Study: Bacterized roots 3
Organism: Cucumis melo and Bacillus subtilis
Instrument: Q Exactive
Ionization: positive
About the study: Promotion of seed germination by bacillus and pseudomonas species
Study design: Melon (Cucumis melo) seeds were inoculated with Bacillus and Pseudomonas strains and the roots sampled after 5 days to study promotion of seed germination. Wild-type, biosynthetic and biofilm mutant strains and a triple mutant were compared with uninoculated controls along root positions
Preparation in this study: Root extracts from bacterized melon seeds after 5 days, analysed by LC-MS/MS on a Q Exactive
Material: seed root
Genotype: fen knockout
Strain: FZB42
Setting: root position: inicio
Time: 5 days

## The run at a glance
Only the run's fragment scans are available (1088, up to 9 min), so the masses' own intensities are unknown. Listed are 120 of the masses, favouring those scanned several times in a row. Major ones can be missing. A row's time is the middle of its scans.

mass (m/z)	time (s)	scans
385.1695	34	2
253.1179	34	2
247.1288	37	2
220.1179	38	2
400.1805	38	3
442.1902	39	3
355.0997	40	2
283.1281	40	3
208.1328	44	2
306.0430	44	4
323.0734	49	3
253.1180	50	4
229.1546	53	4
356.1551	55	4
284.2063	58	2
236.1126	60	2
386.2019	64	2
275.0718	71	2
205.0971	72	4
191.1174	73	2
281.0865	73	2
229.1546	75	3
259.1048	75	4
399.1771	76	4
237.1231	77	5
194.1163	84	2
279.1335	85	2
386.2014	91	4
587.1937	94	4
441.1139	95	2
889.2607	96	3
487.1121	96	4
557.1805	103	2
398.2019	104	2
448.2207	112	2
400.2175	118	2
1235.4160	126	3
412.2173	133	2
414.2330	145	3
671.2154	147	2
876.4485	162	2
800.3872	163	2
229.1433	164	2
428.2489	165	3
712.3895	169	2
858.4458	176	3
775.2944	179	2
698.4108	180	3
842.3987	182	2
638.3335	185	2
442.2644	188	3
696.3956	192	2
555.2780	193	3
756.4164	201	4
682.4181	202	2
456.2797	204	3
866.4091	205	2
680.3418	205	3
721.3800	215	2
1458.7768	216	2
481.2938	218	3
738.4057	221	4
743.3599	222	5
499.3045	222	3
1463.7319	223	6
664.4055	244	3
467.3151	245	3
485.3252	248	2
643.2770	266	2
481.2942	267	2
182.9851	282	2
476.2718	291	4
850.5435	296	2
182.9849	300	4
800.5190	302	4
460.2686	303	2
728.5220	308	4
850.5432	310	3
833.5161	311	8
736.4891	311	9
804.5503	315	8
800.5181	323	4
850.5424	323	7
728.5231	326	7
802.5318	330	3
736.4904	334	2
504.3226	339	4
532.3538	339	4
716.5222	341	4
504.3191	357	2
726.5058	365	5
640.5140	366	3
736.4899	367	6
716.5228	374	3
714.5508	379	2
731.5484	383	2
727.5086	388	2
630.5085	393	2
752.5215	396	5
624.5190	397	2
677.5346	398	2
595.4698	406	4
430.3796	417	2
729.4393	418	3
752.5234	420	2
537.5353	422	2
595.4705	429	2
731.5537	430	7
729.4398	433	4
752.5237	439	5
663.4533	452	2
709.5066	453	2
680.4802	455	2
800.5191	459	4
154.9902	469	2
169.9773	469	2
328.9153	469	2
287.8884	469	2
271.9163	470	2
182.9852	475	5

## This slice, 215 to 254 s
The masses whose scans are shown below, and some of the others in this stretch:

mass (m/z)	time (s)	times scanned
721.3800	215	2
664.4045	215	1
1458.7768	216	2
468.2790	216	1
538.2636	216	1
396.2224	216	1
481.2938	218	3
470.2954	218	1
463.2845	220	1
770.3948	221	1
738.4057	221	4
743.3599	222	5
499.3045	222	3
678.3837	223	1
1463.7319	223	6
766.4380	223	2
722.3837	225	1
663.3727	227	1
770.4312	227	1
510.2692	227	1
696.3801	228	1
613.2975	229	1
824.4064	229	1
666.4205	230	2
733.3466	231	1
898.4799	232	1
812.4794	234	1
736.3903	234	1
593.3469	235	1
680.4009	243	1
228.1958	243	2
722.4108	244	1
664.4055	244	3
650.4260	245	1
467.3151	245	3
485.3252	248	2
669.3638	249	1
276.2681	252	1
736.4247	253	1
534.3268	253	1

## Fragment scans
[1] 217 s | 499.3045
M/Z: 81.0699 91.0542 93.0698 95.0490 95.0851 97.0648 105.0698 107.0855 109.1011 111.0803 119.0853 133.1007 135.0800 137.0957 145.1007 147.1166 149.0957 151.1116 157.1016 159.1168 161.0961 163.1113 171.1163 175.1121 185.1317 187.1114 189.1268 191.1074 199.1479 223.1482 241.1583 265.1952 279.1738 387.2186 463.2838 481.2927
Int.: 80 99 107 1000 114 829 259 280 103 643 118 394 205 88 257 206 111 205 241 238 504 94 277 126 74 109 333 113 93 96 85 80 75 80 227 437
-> Composition C30H43O6+; not identified further. (p = 1.00).
Peaks: 81.0699 C6H9+ | 91.0542 C7H7+ | 93.0698 C7H9+ | 95.0490 C6H7O+ | 95.0851 C7H11+ | 97.0648 C6H9O+ | 105.0698 C8H9+ | 107.0855 C8H11+ | 109.1011 C8H13+ | 111.0803 C7H11O+ | 119.0853 C9H11+ | 133.1007 C10H13+ | 135.0800 C9H11O+ | 137.0957 C9H13O+ | 145.1007 C11H13+ | 147.1166 C11H15+ | 149.0957 C10H13O+ | 151.1116 C10H15O+ | 157.1016 C12H13+ | 159.1168 C12H15+ | 161.0961 C11H13O+ | 163.1113 C11H15O+ | 171.1163 C13H15+ | 175.1121 C12H15O+ | 185.1317 C14H17+ | 187.1114 C13H15O+ | 189.1268 C13H17O+ | 191.1074 C12H15O2+ | 199.1479 C15H19+ | 223.1482 C17H19+ | 241.1583 C17H21O+ | 265.1952 C20H25+ | 279.1738 C20H23O+ | 463.2838 C30H39O4+ loss of 2 H2O | 481.2927 C30H41O5+ loss of H2O

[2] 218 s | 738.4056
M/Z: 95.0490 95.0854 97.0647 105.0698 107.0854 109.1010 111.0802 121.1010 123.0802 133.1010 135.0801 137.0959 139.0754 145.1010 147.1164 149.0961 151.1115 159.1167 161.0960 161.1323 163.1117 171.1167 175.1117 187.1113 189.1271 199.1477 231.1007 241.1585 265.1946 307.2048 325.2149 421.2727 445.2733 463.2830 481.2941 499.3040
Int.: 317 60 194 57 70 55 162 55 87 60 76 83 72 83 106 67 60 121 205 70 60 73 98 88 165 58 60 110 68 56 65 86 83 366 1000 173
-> Cucurbitacin B 2-O-beta-D-glucoside, C38H56O13, [M+NH4]+, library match (level 2). SMILES CC(=O)OC(C)(C)C=CC(=O)C(C)(O)C1C(O)CC2(C)C3CC=C4C(CC(OC5OC(CO)C(O)C(O)C5O)C(=O)C4(C)C)C3(C)C(=O)CC12C No standard was run, so an isomer is possible.
Peaks: 95.0490 C6H7O+ | 95.0854 C7H11+ | 97.0647 C6H9O+ | 107.0854 C8H11+ | 109.1010 C8H13+ | 111.0802 C7H11O+ | 121.1010 C9H13+ | 123.0802 C8H11O+ | 133.1010 C10H13+ | 135.0801 C9H11O+ | 137.0959 C9H13O+ | 139.0754 C8H11O2+ | 145.1010 C11H13+ | 147.1164 C11H15+ | 149.0961 C10H13O+ | 151.1115 C10H15O+ | 159.1167 C12H15+ | 161.0960 C11H13O+ | 161.1323 C12H17+ | 163.1117 C11H15O+ | 171.1167 C13H15+ | 175.1117 C12H15O+ | 187.1113 C13H15O+ | 189.1271 C13H17O+ | 199.1477 C15H19+ | 231.1007 C14H15O3+ | 241.1585 C17H21O+ | 265.1946 C20H25+ | 307.2048 C22H27O+ | 325.2149 C22H29O2+ | 421.2727 C28H37O3+ | 481.2941 C30H41O5+

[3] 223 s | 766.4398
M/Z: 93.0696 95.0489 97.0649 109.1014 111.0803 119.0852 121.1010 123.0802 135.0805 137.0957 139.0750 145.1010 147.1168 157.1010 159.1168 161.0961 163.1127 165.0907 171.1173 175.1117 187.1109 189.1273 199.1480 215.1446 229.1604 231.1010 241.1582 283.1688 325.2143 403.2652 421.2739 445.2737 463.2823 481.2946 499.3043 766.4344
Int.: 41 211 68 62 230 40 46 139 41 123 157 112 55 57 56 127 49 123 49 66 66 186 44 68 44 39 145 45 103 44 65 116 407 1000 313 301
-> Level 3: related to the [M+NH4]+ ion of Cucurbitacin B 2-O-beta-D-glucoside, CC(=O)OC(C)(C)C=CC(=O)C(C)(O)C1C(O)CC2(C)C3CC=C4C(CC(OC5OC(CO)C(O)C(O)C5O)C(=O)C4(C)C)C3(C)C(=O)CC12C, with +C2H4 (+28.0313 Da). That gives C40H60O13 ([M+NH4]+). Treat the relationship as a lead only.
Peaks: 93.0696 C7H9+ | 95.0489 C6H7O+ | 97.0649 C6H9O+ | 109.1014 C8H13+ | 111.0803 C7H11O+ | 119.0852 C9H11+ | 121.1010 C9H13+ | 123.0802 C8H11O+ | 135.0805 C9H11O+ | 137.0957 C9H13O+ | 139.0750 C8H11O2+ | 145.1010 C11H13+ | 147.1168 C11H15+ | 157.1010 C12H13+ | 159.1168 C12H15+ | 161.0961 C11H13O+ | 171.1173 C13H15+ | 175.1117 C12H15O+ | 187.1109 C13H15O+ | 189.1273 C13H17O+ | 199.1480 C15H19+ | 231.1010 C14H15O3+ | 241.1582 C17H21O+ | 325.2143 C22H29O2+ | 421.2739 C28H37O3+ | 481.2946 C30H41O5+ | 499.3043 C30H43O6+ | 766.4344 C40H64NO13+ precursor

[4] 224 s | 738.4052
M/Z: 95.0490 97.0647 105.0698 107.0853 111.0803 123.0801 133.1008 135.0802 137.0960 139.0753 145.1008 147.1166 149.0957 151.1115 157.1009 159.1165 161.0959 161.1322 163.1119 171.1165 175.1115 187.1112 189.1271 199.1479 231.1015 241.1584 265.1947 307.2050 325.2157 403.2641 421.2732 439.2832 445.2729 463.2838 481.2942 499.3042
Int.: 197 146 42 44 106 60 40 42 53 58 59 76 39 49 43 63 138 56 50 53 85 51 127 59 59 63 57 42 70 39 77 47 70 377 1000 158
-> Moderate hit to Cucurbitacin B 2-O-beta-D-glucoside, CC(=O)OC(C)(C)C=CC(=O)C(C)(O)C1C(O)CC2(C)C3CC=C4C(CC(OC5OC(CO)C(O)C(O)C5O)C(=O)C4(C)C)C3(C)C(=O)CC12C; C38H56O13 as [M+NH4]+. The formula is firmer than the structure.
Peaks: 95.0490 C6H7O+ | 97.0647 C6H9O+ | 107.0853 C8H11+ | 111.0803 C7H11O+ | 123.0801 C8H11O+ | 133.1008 C10H13+ | 135.0802 C9H11O+ | 137.0960 C9H13O+ | 139.0753 C8H11O2+ | 145.1008 C11H13+ | 147.1166 C11H15+ | 149.0957 C10H13O+ | 151.1115 C10H15O+ | 157.1009 C12H13+ | 159.1165 C12H15+ | 161.0959 C11H13O+ | 161.1322 C12H17+ | 163.1119 C11H15O+ | 171.1165 C13H15+ | 175.1115 C12H15O+ | 187.1112 C13H15O+ | 189.1271 C13H17O+ | 199.1479 C15H19+ | 231.1015 C14H15O3+ | 241.1584 C17H21O+ | 265.1947 C20H25+ | 307.2050 C22H27O+ | 325.2157 C22H29O2+ | 403.2641 C28H35O2+ | 421.2732 C28H37O3+ | 481.2942 C30H41O5+

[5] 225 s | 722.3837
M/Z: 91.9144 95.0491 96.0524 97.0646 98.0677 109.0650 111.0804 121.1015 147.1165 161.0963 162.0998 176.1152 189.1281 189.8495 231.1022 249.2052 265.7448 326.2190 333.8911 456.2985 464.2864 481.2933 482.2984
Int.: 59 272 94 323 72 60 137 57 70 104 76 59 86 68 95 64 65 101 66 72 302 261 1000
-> Composition C38H57O13+; not identified further. The selected precursor is its M+1 isotope peak.

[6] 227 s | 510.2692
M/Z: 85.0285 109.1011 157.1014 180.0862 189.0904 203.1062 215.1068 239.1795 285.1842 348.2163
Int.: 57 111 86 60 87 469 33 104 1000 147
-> C26H40NO9+; most likely C26H36O9 as [M+NH4]+. No structure assigned. (p = 0.99).
Possible structures for C26H36O9 [M+NH4]+ (probability): CC(C(=O)O)c1ccc2c(c1)CCC1C(C)(C(=O)OC3OC(CO)C(O)C(O)C3O)CCCC21C (in silico): 0.19 | none of these: 0.81
Peaks: 85.0285 C4H5O2+ | 109.1011 C8H13+ | 157.1014 C12H13+ | 180.0862 C6H14NO5+ | 189.0904 C12H13O2+ | 203.1062 C13H15O2+ | 239.1795 C18H23+ | 285.1842 C19H25O2+ | 348.2163 C20H30NO4+

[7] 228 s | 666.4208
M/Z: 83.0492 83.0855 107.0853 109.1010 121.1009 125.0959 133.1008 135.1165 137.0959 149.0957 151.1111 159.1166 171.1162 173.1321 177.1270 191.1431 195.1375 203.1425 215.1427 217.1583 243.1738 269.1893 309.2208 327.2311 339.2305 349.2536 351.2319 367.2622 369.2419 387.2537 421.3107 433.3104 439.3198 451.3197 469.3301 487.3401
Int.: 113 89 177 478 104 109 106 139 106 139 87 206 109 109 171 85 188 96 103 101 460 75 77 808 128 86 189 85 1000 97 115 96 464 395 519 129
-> C36H60NO10+; most likely C36H56O10 as [M+NH4]+. No structure assigned. (p = 0.92).
Peaks: 83.0492 C5H7O+ | 83.0855 C6H11+ | 107.0853 C8H11+ | 109.1010 C8H13+ | 121.1009 C9H13+ | 125.0959 C8H13O+ | 133.1008 C10H13+ | 135.1165 C10H15+ | 137.0959 C9H13O+ | 149.0957 C10H13O+ | 151.1111 C10H15O+ | 159.1166 C12H15+ | 171.1162 C13H15+ | 173.1321 C13H17+ | 177.1270 C12H17O+ | 191.1431 C13H19O+ | 195.1375 C12H19O2+ | 203.1425 C14H19O+ | 215.1427 C15H19O+ | 217.1583 C15H21O+ | 243.1738 C17H23O+ | 269.1893 C19H25O+ | 309.2208 C22H29O+ | 327.2311 C22H31O2+ | 339.2305 C23H31O2+ | 351.2319 C24H31O2+ | 367.2622 C25H35O2+ | 369.2419 C24H33O3+ | 387.2537 C24H35O4+ | 439.3198 C29H43O3+ | 469.3301 C30H45O4+ | 487.3401 C30H47O5+

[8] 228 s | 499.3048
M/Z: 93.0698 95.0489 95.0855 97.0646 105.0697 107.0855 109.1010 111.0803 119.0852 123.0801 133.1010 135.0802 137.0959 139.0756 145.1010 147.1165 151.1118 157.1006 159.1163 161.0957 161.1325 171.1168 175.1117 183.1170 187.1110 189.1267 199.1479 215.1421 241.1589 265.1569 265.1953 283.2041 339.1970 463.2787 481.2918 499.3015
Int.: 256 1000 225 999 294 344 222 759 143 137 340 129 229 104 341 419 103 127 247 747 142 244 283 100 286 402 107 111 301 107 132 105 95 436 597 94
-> Composition C30H43O6+; not identified further. (p = 1.00).
Peaks: 93.0698 C7H9+ | 95.0489 C6H7O+ | 95.0855 C7H11+ | 97.0646 C6H9O+ | 105.0697 C8H9+ | 107.0855 C8H11+ | 109.1010 C8H13+ | 111.0803 C7H11O+ | 119.0852 C9H11+ | 123.0801 C8H11O+ | 133.1010 C10H13+ | 135.0802 C9H11O+ | 137.0959 C9H13O+ | 139.0756 C8H11O2+ | 145.1010 C11H13+ | 147.1165 C11H15+ | 151.1118 C10H15O+ | 157.1006 C12H13+ | 159.1163 C12H15+ | 161.0957 C11H13O+ | 161.1325 C12H17+ | 171.1168 C13H15+ | 175.1117 C12H15O+ | 183.1170 C14H15+ | 187.1110 C13H15O+ | 189.1267 C13H17O+ | 199.1479 C15H19+ | 215.1421 C15H19O+ | 241.1589 C17H21O+ | 265.1953 C20H25+ | 283.2041 C20H27O+ | 499.3015 C30H43O6+ precursor

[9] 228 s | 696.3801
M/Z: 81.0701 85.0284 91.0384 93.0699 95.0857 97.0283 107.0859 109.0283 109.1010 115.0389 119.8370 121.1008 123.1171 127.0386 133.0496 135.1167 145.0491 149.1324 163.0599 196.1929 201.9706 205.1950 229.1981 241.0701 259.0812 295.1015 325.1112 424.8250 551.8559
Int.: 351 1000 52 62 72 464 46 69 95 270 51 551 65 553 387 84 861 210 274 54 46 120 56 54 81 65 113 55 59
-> C32H58NO15+; most likely C32H54O15 as [M+NH4]+. No structure assigned. (p = 0.99).
Peaks: 81.0701 C6H9+ | 85.0284 C4H5O2+ | 91.0384 C3H7O3+ | 93.0699 C7H9+ | 95.0857 C7H11+ | 97.0283 C5H5O2+ | 107.0859 C8H11+ | 109.0283 C6H5O2+ | 109.1010 C8H13+ | 115.0389 C5H7O3+ | 121.1008 C9H13+ | 123.1171 C9H15+ | 127.0386 C6H7O3+ | 133.0496 C5H9O4+ | 135.1167 C10H15+ | 145.0491 C6H9O4+ | 149.1324 C11H17+ | 163.0599 C6H11O5+ | 205.1950 C15H25+ | 241.0701 C11H13O6+ | 259.0812 C11H15O7+ | 295.1015 C11H19O9+ | 325.1112 C12H21O10+

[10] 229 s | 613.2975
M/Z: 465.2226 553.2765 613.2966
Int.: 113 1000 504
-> C32H46NaO10+; most likely C32H46O10 as [M+Na]+. No structure assigned. (p = 0.98).
Peaks: 465.2226 C26H34NaO6+ | 553.2765 C30H42NaO8+ loss of C2H4O2 | 613.2966 C32H46NaO10+ precursor

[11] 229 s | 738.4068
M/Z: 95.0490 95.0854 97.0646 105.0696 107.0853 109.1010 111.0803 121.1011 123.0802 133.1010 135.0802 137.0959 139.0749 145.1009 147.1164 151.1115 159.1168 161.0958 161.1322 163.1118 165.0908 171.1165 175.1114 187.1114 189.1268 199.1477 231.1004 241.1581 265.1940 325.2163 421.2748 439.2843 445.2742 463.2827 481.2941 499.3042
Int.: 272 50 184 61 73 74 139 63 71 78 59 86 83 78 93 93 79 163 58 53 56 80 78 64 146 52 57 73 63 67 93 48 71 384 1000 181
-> Level 3: C38H56O13 | [M+NH4]+ | Cucurbitacin B 2-O-beta-D-glucoside or isomer | CC(=O)OC(C)(C)C=CC(=O)C(C)(O)C1C(O)CC2(C)C3CC=C4C(CC(OC5OC(CO)C(O)C(O)C5O)C(=O)C4(C)C)C3(C)C(=O)CC12C.
Peaks: 95.0490 C6H7O+ | 95.0854 C7H11+ | 97.0646 C6H9O+ | 107.0853 C8H11+ | 109.1010 C8H13+ | 111.0803 C7H11O+ | 121.1011 C9H13+ | 123.0802 C8H11O+ | 133.1010 C10H13+ | 135.0802 C9H11O+ | 137.0959 C9H13O+ | 139.0749 C8H11O2+ | 145.1009 C11H13+ | 147.1164 C11H15+ | 151.1115 C10H15O+ | 159.1168 C12H15+ | 161.0958 C11H13O+ | 161.1322 C12H17+ | 163.1118 C11H15O+ | 165.0908 C10H13O2+ | 171.1165 C13H15+ | 175.1114 C12H15O+ | 187.1114 C13H15O+ | 189.1268 C13H17O+ | 199.1477 C15H19+ | 231.1004 C14H15O3+ | 241.1581 C17H21O+ | 265.1940 C20H25+ | 325.2163 C22H29O2+ | 421.2748 C28H37O3+ | 481.2941 C30H41O5+

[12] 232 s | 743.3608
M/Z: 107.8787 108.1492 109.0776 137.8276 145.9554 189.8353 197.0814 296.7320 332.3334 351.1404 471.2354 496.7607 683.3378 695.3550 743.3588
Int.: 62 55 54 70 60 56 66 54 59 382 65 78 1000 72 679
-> This mass peaks at the same time as that of scan 2, and together they fit one molecule, C38H56O13, as [M+NH4]+ there and [M+Na]+ here. So this ion is probably C38H56NaO13+.
Possible structures for C38H56O13 [M+Na]+ (probability): Cucurbitacin B 2-O-beta-D-glucoside, CC(=O)OC(C)(C)C=CC(=O)C(C)(O)C1C(O)CC2(C)C3CC=C4C(CC(OC5OC(CO)C(O)C(O)C5O)C(=O)C4(C)C)C3(C)C(=O)CC12C: 0.24 | CC(=O)OC(C)(C)C=CC(=O)C(C)(O)C1C(OC2OC(CO)C(O)C(O)C2O)CC2(C)C3CC=C4C(CC(O)C(=O)C4(C)C)C3(C)C(=O)CC12C: 0.04 | none of these: 0.72
Peaks: 197.0814 C10H13O4+ | 351.1404 C16H24NaO7+ | 683.3378 C36H52NaO11+ loss of C2H4O2 | 743.3588 C38H56NaO13+ precursor

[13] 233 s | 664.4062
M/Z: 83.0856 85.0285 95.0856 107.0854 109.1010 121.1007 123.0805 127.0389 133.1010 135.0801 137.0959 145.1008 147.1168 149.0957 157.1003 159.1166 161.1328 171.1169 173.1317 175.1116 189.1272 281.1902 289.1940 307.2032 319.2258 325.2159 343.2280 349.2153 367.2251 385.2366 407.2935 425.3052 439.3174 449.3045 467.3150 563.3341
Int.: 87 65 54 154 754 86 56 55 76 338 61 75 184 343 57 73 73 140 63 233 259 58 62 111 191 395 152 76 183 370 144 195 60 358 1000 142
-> C36H58NO10+; most likely C36H54O10 as [M+NH4]+. No structure assigned. (p = 0.91).
Possible structures for C36H54O10 [M+NH4]+ (probability): CC(C)=CC1CC(C)(O)C2C(CC3(C)C4CC=C5C(CC(OC6OC(CO)C(O)C(O)C6O)C(=O)C5(C)C)C4(C)C(=O)CC23C)O1 (in silico): 0.12 | none of these: 0.88
Peaks: 83.0856 C6H11+ | 85.0285 C4H5O2+ | 95.0856 C7H11+ | 107.0854 C8H11+ | 109.1010 C8H13+ | 121.1007 C9H13+ | 123.0805 C8H11O+ | 127.0389 C6H7O3+ | 133.1010 C10H13+ | 135.0801 C9H11O+ | 137.0959 C9H13O+ | 145.1008 C11H13+ | 147.1168 C11H15+ | 149.0957 C10H13O+ | 157.1003 C12H13+ | 159.1166 C12H15+ | 161.1328 C12H17+ | 171.1169 C13H15+ | 173.1317 C13H17+ | 175.1116 C12H15O+ | 189.1272 C13H17O+ | 281.1902 C20H25O+ | 289.1940 C22H25+ | 319.2258 C20H31O3+ | 325.2159 C22H29O2+ | 343.2280 C25H29N+• | 349.2153 C24H29O2+ | 367.2251 C24H31O3+ | 385.2366 C24H33O4+ | 407.2935 C28H39O2+ | 425.3052 C28H41O3+ | 467.3150 C30H43O4+ | 563.3341 C35H47O6+

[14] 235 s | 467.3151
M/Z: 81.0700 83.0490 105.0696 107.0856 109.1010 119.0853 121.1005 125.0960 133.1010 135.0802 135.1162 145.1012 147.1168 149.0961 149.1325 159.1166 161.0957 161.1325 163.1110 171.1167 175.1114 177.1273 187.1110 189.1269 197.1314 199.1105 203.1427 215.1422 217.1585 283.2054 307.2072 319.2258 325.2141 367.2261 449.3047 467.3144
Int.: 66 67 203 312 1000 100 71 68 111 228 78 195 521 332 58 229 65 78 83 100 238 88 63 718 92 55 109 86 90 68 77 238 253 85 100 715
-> Composition C30H43O4+; not identified further. (p = 1.00).
Peaks: 81.0700 C6H9+ | 83.0490 C5H7O+ | 105.0696 C8H9+ | 107.0856 C8H11+ | 109.1010 C8H13+ | 119.0853 C9H11+ | 121.1005 C9H13+ | 125.0960 C8H13O+ | 133.1010 C10H13+ | 135.0802 C9H11O+ | 135.1162 C10H15+ | 145.1012 C11H13+ | 147.1168 C11H15+ | 149.0961 C10H13O+ | 149.1325 C11H17+ | 159.1166 C12H15+ | 161.0957 C11H13O+ | 161.1325 C12H17+ | 163.1110 C11H15O+ | 171.1167 C13H15+ | 175.1114 C12H15O+ | 177.1273 C12H17O+ | 187.1110 C13H15O+ | 189.1269 C13H17O+ | 197.1314 C15H17+ | 199.1105 C14H15O+ | 203.1427 C14H19O+ | 215.1422 C15H19O+ | 217.1585 C15H21O+ | 283.2054 C20H27O+ | 319.2258 C20H31O3+ | 367.2261 C24H31O3+ | 449.3047 C30H41O3+ loss of H2O | 467.3144 C30H43O4+ precursor

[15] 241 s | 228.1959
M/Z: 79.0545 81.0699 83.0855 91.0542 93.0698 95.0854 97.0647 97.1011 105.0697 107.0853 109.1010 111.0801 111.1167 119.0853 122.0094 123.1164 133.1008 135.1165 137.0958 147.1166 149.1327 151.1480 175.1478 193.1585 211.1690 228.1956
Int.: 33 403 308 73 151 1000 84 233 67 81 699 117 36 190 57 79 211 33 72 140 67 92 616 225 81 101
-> Composition C13H26NO2+; not identified further. (p = 1.00).
Peaks: 81.0699 C6H9+ | 83.0855 C6H11+ | 91.0542 C7H7+ | 93.0698 C7H9+ | 95.0854 C7H11+ | 97.0647 C6H9O+ | 97.1011 C7H13+ | 105.0697 C8H9+ | 107.0853 C8H11+ | 109.1010 C8H13+ | 111.0801 C7H11O+ | 119.0853 C9H11+ | 123.1164 C9H15+ | 133.1008 C10H13+ | 147.1166 C11H15+ | 149.1327 C11H17+ | 151.1480 C11H19+ loss of C2H7NO2 | 175.1478 C13H19+ loss of 2 H2O + NH3 | 193.1585 C13H21O+ loss of H2O + NH3 | 211.1690 C13H23O2+ loss of NH3 | 228.1956 C13H26NO2+ precursor

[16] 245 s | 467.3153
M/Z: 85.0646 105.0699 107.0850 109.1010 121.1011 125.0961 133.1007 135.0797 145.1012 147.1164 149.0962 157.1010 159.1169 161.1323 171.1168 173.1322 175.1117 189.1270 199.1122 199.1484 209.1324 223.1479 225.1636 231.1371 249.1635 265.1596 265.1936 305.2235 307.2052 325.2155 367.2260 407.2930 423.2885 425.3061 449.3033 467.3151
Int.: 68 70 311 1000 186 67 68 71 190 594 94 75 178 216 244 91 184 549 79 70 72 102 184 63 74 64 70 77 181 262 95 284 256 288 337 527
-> Composition C30H43O4+; not identified further. Possibly formed in the source. (p = 1.00).
Peaks: 85.0646 C5H9O+ | 105.0699 C8H9+ | 107.0850 C8H11+ | 109.1010 C8H13+ | 121.1011 C9H13+ | 125.0961 C8H13O+ | 133.1007 C10H13+ | 135.0797 C9H11O+ | 145.1012 C11H13+ | 147.1164 C11H15+ | 149.0962 C10H13O+ | 157.1010 C12H13+ | 159.1169 C12H15+ | 161.1323 C12H17+ | 171.1168 C13H15+ | 173.1322 C13H17+ | 175.1117 C12H15O+ | 189.1270 C13H17O+ | 199.1122 C14H15O+ | 199.1484 C15H19+ | 209.1324 C16H17+ | 223.1479 C17H19+ | 225.1636 C17H21+ | 231.1371 C15H19O2+ | 249.1635 C19H21+ | 265.1936 C20H25+ | 307.2052 C22H27O+ | 325.2155 C22H29O2+ | 367.2260 C24H31O3+ | 407.2930 C28H39O2+ loss of C2H4O2 | 423.2885 C28H39O3+ loss of C2H4O | 425.3061 C28H41O3+ loss of C2H2O | 449.3033 C30H41O3+ loss of H2O | 467.3151 C30H43O4+ precursor

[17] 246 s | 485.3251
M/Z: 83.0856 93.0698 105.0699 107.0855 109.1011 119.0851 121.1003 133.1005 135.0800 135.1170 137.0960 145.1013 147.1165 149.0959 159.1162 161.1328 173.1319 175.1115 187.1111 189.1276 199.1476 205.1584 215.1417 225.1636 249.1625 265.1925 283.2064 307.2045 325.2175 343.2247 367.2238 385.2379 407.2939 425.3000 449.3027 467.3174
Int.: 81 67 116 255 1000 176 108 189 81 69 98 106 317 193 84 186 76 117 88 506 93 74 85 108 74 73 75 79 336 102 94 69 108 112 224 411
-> Composition C30H45O5+; not identified further. Possibly formed in the source. (p = 1.00).
Peaks: 83.0856 C6H11+ | 93.0698 C7H9+ | 105.0699 C8H9+ | 107.0855 C8H11+ | 109.1011 C8H13+ | 119.0851 C9H11+ | 121.1003 C9H13+ | 133.1005 C10H13+ | 135.0800 C9H11O+ | 135.1170 C10H15+ | 137.0960 C9H13O+ | 145.1013 C11H13+ | 147.1165 C11H15+ | 149.0959 C10H13O+ | 159.1162 C12H15+ | 161.1328 C12H17+ | 173.1319 C13H17+ | 175.1115 C12H15O+ | 187.1111 C13H15O+ | 189.1276 C13H17O+ | 199.1476 C15H19+ | 205.1584 C14H21O+ | 225.1636 C17H21+ | 249.1625 C19H21+ | 283.2064 C20H27O+ | 307.2045 C22H27O+ | 385.2379 C24H33O4+ | 407.2939 C28H39O2+ loss of C2H6O3 | 449.3027 C30H41O3+ loss of 2 H2O

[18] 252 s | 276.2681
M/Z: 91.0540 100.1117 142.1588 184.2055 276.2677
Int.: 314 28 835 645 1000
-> Composition C19H34N+; not identified further. (p = 1.00). Class: Benzene and substituted derivatives.
Peaks: 91.0540 C7H7+ | 142.1588 C9H20N+ | 184.2055 C12H26N+ loss of C7H8 | 276.2677 C19H34N+ precursor

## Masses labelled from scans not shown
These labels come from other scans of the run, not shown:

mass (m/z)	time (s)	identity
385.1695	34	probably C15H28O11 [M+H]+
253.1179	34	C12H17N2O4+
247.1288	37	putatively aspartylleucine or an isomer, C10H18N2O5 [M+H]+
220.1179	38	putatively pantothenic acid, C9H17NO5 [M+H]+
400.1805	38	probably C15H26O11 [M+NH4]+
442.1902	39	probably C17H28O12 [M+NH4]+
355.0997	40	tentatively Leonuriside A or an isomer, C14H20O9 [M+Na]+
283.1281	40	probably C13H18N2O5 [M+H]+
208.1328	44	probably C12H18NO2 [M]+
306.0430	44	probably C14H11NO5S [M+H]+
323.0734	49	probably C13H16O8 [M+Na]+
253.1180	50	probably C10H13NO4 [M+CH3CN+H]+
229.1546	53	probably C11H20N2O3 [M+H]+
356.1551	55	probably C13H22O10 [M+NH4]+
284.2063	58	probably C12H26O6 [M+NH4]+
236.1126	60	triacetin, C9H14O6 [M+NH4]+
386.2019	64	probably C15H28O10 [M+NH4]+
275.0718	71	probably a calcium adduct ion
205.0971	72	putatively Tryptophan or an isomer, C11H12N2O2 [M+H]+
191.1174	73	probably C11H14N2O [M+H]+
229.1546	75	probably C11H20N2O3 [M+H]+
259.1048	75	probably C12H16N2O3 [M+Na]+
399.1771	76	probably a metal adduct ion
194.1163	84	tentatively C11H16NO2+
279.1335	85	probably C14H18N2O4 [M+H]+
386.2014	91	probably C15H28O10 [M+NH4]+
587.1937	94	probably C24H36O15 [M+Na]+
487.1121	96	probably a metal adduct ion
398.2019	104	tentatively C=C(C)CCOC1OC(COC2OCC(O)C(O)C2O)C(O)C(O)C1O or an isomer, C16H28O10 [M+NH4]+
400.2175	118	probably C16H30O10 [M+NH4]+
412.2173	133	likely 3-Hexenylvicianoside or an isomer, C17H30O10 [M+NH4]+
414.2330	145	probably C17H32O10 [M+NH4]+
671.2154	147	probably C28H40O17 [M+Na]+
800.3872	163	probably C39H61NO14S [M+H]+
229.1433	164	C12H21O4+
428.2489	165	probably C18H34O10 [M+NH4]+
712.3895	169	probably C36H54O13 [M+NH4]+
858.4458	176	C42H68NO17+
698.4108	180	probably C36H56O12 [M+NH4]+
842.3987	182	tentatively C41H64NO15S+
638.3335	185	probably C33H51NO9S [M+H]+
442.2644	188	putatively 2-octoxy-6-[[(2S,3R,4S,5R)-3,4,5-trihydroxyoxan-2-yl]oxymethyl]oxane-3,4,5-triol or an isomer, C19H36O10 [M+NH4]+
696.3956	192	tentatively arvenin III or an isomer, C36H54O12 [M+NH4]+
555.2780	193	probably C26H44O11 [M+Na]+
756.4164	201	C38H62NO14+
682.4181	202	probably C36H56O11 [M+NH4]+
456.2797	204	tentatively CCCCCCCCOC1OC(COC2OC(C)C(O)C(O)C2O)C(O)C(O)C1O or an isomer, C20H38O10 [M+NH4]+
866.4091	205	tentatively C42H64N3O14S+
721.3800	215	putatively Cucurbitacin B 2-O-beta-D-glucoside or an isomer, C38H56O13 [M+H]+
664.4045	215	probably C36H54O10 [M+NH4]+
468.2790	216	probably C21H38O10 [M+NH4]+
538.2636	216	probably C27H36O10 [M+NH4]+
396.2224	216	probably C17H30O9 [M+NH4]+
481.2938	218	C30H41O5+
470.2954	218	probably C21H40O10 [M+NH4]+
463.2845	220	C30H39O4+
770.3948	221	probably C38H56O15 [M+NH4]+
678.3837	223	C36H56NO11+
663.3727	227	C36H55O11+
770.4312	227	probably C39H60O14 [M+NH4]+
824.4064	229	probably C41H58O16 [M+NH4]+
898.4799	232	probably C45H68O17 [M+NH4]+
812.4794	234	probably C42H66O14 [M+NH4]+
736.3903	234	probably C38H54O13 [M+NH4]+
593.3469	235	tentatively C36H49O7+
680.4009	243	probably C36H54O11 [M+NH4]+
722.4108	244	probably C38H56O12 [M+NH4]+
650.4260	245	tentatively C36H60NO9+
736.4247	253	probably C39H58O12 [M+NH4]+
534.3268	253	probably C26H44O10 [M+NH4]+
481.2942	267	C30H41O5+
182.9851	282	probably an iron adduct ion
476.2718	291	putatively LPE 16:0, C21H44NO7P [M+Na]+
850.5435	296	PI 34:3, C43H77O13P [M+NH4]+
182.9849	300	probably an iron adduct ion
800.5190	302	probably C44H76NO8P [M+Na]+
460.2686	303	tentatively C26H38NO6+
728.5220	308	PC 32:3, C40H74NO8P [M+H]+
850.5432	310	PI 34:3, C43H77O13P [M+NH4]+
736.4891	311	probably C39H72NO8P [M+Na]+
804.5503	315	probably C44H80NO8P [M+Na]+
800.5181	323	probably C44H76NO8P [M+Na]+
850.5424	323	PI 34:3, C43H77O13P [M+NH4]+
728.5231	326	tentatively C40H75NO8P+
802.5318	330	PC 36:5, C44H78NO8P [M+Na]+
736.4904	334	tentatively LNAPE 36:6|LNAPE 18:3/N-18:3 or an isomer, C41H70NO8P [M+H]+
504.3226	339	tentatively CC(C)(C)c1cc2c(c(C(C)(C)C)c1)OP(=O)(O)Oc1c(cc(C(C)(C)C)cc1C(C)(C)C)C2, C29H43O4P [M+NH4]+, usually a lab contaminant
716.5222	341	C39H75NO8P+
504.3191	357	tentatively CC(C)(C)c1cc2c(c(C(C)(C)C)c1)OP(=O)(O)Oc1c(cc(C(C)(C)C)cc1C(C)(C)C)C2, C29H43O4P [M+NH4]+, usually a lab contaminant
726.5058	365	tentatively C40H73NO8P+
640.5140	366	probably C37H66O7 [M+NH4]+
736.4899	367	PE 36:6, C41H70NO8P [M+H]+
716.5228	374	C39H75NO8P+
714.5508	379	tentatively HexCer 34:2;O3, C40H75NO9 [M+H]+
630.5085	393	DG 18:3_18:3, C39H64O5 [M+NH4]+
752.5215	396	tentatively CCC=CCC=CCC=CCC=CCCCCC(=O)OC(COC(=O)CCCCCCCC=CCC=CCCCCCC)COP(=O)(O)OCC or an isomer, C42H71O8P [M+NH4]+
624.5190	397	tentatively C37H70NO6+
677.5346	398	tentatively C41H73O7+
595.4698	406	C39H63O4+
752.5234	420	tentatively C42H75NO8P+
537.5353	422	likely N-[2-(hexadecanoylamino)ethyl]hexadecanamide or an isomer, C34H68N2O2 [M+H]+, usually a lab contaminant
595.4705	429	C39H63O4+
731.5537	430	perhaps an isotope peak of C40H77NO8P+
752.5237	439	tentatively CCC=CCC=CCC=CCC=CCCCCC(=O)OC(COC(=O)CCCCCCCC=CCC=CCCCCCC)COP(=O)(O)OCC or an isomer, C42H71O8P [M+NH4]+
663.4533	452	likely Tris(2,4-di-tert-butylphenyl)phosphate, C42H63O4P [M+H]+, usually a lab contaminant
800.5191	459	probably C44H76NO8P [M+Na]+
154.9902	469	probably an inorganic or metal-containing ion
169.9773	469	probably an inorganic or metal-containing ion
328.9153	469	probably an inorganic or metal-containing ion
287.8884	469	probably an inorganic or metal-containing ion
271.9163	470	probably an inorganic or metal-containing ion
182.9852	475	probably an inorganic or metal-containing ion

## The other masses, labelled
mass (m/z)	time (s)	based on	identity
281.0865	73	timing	probably [M+2Na-H]+ of the molecule that gives 259.1048 (C12H16N2O3)
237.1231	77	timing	probably [M+H]+ of the molecule that gives 259.1048 (C12H16N2O3)
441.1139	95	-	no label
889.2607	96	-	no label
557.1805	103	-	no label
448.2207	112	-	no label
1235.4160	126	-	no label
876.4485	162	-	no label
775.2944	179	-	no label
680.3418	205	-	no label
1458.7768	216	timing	probably [2M+NH4]+ of the molecule that gives 721.3800 (putatively Cucurbitacin B 2-O-beta-D-glucoside or an isomer)
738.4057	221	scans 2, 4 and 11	putatively Cucurbitacin B 2-O-beta-D-glucoside or an isomer, C38H56O13 [M+NH4]+
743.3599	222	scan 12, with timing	probably [M+Na]+ of the molecule that gives 738.4057 (putatively Cucurbitacin B 2-O-beta-D-glucoside or an isomer)
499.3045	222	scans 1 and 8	C30H43O6+
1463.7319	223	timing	probably [2M+Na]+ of the molecule that gives 738.4057 (putatively Cucurbitacin B 2-O-beta-D-glucoside or an isomer)
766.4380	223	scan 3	probably C40H60O13 [M+NH4]+
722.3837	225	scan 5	perhaps an isotope peak of C38H57O13+
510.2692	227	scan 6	probably C26H36O9 [M+NH4]+
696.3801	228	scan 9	probably C32H54O15 [M+NH4]+
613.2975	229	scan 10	probably C32H46O10 [M+Na]+
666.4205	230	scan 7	probably C36H56O10 [M+NH4]+
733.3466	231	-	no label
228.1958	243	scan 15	C13H26NO2+
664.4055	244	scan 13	probably C36H54O10 [M+NH4]+
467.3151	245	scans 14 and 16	C30H43O4+
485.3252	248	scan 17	C30H45O5+
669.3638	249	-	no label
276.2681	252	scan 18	C19H34N+
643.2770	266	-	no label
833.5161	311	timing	probably [M+H]+ of the molecule that gives 850.5432 (PI 34:3)
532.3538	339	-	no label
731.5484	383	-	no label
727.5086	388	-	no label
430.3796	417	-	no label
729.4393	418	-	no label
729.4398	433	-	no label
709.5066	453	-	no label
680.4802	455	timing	probably [M+NH4]+ of the molecule that gives 663.4533 (likely Tris(2,4-di-tert-butylphenyl)phosphate), usually a lab contaminant

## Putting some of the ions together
- At 75 s, 3 masses probably come from one molecule, C12H16N2O3: 259.1048 [M+Na]+, 237.1231 [M+H]+ and 281.0865 [M+2Na-H]+.
- At 215 s, 2 masses probably come from one molecule, putatively Cucurbitacin B 2-O-beta-D-glucoside or an isomer (C38H56O13): 721.3800 [M+H]+ and 1458.7768 [2M+NH4]+.
- At 221 s, 3 masses probably come from one molecule, putatively Cucurbitacin B 2-O-beta-D-glucoside or an isomer (C38H56O13): 738.4057 [M+NH4]+, 743.3599 [M+Na]+ and 1463.7319 [2M+Na]+.
- At 310 s, 2 masses probably come from one molecule, PI 34:3 (C43H77O13P): 850.5432 [M+NH4]+ and 833.5161 [M+H]+.
- At 452 s, 2 masses probably come from one molecule, likely Tris(2,4-di-tert-butylphenyl)phosphate (C42H63O4P), usually a lab contaminant: 663.4533 [M+H]+ and 680.4802 [M+NH4]+.